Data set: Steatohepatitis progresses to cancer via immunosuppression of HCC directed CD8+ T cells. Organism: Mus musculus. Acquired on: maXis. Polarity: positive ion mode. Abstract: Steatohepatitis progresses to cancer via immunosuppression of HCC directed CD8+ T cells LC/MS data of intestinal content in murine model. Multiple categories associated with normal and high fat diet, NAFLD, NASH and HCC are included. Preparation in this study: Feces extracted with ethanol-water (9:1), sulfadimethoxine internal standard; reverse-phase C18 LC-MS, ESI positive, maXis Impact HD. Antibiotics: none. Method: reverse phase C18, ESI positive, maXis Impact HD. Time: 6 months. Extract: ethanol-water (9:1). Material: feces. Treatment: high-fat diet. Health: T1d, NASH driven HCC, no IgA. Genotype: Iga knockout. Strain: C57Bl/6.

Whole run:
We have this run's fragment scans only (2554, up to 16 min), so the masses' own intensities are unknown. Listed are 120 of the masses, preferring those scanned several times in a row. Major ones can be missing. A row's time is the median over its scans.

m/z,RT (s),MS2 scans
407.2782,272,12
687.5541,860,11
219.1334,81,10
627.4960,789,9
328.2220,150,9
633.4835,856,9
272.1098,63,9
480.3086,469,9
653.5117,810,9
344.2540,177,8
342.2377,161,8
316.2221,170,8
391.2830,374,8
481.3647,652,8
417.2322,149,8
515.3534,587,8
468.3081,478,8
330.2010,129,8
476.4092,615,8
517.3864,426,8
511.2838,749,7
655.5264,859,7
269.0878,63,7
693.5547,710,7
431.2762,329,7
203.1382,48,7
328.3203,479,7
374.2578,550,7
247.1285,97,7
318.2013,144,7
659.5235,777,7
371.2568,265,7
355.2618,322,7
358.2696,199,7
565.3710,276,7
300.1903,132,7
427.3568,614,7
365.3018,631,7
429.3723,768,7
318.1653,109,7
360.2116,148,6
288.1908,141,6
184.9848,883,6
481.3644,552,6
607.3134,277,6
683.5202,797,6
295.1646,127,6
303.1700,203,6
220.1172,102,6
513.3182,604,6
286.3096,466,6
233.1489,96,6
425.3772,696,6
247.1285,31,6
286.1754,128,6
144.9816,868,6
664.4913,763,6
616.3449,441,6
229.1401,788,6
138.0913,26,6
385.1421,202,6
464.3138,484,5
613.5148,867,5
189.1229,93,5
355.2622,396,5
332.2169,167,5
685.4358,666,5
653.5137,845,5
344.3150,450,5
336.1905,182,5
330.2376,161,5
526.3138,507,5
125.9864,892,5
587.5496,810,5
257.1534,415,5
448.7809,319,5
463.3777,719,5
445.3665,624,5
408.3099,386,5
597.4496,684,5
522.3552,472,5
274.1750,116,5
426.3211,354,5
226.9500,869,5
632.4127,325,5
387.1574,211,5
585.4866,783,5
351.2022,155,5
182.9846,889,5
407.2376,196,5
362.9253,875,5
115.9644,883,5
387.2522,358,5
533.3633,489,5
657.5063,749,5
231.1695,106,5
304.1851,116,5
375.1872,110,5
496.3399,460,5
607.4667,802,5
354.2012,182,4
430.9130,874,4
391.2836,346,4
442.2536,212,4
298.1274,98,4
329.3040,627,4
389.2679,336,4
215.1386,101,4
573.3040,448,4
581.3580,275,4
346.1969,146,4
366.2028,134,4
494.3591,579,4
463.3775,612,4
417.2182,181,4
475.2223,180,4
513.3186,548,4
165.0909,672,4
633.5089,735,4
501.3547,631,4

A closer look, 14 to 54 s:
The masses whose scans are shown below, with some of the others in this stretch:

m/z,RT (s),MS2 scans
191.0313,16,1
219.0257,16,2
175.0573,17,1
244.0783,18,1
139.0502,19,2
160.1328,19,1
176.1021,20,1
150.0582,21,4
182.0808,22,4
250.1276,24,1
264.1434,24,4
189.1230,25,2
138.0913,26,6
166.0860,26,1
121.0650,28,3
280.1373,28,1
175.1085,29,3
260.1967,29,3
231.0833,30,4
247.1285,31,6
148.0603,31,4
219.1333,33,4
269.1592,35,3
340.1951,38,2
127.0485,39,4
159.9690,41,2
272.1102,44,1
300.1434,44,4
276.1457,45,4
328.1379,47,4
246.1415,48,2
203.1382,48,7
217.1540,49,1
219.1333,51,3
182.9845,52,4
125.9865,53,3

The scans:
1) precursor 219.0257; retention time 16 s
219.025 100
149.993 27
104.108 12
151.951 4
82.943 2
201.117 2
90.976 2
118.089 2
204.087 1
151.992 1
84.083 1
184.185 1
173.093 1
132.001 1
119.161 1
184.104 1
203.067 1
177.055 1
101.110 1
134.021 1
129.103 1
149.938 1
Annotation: Reads as inorganic or metal-containing ion. A better scan would help confirm this.

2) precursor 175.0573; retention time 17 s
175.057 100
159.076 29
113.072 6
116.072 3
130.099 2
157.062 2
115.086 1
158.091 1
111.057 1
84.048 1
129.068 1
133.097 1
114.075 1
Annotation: No formula scored well. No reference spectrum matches.

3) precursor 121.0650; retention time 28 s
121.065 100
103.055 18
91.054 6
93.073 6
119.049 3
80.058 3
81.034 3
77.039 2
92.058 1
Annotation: Losses from the precursor: H2O to 103.055, CH2O to 91.054. Fragments with one fitting formula: 91.054 C7H7+, 81.034 C5H5O+, 77.039 C6H5+. No formula scored well. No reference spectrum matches.

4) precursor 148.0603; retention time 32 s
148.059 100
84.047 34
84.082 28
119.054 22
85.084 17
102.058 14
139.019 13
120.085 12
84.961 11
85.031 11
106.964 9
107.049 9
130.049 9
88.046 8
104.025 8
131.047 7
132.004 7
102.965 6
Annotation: Losses from the precursor: H2O to 130.049. Fragments with one fitting formula: 130.049 C5H8NO3+. No formula scored well. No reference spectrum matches.

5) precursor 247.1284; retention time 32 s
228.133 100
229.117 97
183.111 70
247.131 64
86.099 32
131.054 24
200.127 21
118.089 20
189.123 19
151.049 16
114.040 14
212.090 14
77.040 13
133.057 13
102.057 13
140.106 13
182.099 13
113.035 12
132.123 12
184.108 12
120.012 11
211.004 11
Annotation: Tentative composition C10H19N2O5+. A better scan would help confirm this.

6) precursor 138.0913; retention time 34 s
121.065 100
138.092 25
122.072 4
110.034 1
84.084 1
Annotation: The ion is C8H12NO+. A better scan would help confirm this.
Annotated peaks:
121.065 C8H9O+ (loss of NH3)
138.092 C8H12NO+ (precursor)

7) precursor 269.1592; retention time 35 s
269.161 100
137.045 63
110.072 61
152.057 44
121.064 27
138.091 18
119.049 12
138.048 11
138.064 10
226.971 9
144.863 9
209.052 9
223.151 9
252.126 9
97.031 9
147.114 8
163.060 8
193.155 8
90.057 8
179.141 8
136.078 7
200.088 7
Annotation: Tentative composition C12H21N4O3+. A better scan would help confirm this.

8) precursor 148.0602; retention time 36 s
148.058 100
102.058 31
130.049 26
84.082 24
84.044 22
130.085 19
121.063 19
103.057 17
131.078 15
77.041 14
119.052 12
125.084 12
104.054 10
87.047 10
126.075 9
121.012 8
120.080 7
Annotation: Losses from the precursor: H2O to 130.049, CH2O2 + H2O to 84.044. Fragments with one fitting formula: 130.049 C5H8NO3+, 84.044 C4H6NO+. No formula scored well. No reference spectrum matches.

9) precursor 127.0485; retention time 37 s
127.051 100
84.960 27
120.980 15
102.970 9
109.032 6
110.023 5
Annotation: Reads as inorganic or metal-containing ion. A better scan would help confirm this.

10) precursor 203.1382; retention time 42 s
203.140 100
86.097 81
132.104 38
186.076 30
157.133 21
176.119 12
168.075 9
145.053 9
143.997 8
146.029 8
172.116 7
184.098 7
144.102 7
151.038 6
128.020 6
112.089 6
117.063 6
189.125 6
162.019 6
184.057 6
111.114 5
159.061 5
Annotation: C9H19N2O3+; most likely C9H18N2O3 as [M+H]+. No structure assigned.

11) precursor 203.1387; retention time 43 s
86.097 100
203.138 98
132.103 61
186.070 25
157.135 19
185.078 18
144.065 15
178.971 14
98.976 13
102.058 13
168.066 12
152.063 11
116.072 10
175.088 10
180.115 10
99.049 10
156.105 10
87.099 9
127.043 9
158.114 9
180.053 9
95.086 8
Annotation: C9H19N2O3+; most likely C9H18N2O3 as [M+H]+. No structure assigned.

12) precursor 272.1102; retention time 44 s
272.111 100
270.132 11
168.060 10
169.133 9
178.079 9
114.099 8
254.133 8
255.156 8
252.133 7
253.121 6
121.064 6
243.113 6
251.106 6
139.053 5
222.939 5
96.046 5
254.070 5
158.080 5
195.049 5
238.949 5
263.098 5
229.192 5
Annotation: The ion is C10H19NNaO6+. Another ion of the same compound would help confirm this.

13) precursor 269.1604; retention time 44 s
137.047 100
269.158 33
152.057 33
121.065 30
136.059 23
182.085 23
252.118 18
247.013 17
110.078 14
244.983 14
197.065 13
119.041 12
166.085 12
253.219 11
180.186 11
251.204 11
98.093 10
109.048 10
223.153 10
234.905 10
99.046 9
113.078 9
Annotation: Tentative composition C12H21N4O3+. A better scan would help confirm this.

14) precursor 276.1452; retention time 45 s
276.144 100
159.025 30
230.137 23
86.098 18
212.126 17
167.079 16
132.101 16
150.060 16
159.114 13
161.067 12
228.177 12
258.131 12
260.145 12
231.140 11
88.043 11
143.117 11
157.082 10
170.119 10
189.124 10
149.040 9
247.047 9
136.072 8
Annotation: Tentative composition C12H22NO6+. A better scan would help confirm this.

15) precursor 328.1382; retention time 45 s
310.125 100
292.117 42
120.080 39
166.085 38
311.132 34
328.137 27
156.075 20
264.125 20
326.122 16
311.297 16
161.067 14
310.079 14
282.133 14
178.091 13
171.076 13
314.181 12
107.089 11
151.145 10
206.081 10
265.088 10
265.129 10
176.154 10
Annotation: Tentative composition C15H22NO7+.

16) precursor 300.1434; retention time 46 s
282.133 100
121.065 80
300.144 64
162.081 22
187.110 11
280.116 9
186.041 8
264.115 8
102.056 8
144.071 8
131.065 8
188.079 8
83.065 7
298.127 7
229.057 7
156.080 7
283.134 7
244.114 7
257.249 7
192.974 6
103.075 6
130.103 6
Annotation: Tentative composition C14H22NO6+.
Annotated peaks:
102.056 C4H8NO2+
103.075 C5H11O2+
121.065 C8H9O+
156.080 C11H10N+
282.133 C14H20NO5+ (loss of H2O)
300.144 C14H22NO6+ (precursor)

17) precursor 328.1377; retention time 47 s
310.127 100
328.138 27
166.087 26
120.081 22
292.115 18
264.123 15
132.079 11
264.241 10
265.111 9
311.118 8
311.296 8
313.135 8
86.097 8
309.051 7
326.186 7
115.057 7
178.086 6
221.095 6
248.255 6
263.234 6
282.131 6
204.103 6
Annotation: Tentative composition C15H22NO7+.

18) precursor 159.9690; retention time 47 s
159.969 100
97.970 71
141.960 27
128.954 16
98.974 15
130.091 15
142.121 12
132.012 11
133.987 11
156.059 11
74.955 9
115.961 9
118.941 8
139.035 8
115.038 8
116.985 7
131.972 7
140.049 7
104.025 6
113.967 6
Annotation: Reads as inorganic or metal-containing ion.

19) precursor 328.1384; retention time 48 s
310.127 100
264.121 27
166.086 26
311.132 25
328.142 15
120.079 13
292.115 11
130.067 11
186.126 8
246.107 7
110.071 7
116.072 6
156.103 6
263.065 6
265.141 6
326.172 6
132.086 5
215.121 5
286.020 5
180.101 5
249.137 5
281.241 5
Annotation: C15H22NO7+; most likely C15H21NO7 as [M+H]+. No structure assigned.
Annotated peaks:
116.072 C5H10NO2+
166.086 C9H12NO2+
180.101 C10H14NO2+
310.127 C15H20NO6+ (loss of H2O)
328.142 C15H22NO7+ (precursor)

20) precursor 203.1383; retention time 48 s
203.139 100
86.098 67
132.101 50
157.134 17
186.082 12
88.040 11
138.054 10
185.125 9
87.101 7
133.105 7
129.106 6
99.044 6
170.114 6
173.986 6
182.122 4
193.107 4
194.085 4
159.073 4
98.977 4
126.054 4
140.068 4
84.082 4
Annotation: C9H19N2O3+; most likely C9H18N2O3 as [M+H]+. No structure assigned.

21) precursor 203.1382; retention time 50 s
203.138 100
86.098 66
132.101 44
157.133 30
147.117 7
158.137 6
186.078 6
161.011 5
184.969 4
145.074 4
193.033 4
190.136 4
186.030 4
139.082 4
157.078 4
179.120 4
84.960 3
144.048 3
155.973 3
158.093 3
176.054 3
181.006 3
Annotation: C9H19N2O3+; most likely C9H18N2O3 as [M+H]+. No structure assigned. Likely class: Carboxylic acids and derivatives.
Annotated peaks:
132.101 C6H14NO2+ (loss of C3H5NO)
157.133 C8H17N2O+ (loss of CH2O2)
203.138 C9H19N2O3+ (precursor)
Structure candidates for C9H18N2O3 [M+H]+, most likely first:
Ala-Leu, CC(C)CC(NC(=O)C(C)N)C(=O)O, p=0.35
Ala-Ile, CCC(C)C(NC(=O)C(C)N)C(=O)O, p=0.22
H-Beta-Ala-Leu-OH, CC(C)CC(NC(=O)CCN)C(=O)O, p=0.05
something else, p=0.38

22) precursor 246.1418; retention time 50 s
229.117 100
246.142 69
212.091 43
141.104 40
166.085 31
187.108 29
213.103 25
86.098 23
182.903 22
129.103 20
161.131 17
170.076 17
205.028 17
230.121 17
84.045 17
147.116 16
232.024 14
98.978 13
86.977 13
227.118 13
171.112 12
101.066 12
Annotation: No formula scored well. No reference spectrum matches.

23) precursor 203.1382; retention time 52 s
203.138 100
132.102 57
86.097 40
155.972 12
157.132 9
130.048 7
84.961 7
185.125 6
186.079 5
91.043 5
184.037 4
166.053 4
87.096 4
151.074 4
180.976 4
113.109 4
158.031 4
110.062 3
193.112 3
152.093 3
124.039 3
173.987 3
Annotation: C9H19N2O3+; most likely C9H18N2O3 as [M+H]+. No structure assigned.

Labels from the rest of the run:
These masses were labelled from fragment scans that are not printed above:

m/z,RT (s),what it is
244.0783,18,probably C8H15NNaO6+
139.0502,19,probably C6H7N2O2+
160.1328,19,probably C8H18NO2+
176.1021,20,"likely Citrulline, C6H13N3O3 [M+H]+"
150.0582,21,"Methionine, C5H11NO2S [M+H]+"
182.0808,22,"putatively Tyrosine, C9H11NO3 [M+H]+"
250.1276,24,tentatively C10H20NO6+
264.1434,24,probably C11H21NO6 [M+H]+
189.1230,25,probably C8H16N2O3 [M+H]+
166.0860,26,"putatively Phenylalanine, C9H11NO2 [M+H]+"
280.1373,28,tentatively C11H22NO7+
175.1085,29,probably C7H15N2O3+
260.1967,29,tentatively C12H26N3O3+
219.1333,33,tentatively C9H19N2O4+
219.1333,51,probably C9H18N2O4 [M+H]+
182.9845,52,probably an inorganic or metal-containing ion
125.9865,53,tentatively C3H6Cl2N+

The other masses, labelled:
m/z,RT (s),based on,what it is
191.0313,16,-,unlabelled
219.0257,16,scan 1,probably an inorganic or metal-containing ion
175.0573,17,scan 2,unlabelled
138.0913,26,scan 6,probably C8H12NO+
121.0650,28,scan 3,unlabelled
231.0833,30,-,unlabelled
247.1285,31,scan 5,tentatively C10H19N2O5+
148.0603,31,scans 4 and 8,unlabelled
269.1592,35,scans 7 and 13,tentatively C12H21N4O3+
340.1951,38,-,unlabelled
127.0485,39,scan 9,probably an inorganic or metal-containing ion
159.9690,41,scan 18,probably an inorganic or metal-containing ion
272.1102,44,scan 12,probably C10H19NNaO6+
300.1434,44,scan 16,tentatively C14H22NO6+
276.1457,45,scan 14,tentatively C12H22NO6+
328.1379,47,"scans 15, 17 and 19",probably C15H21NO7 [M+H]+
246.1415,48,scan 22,unlabelled
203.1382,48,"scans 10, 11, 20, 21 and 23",probably C9H18N2O3 [M+H]+
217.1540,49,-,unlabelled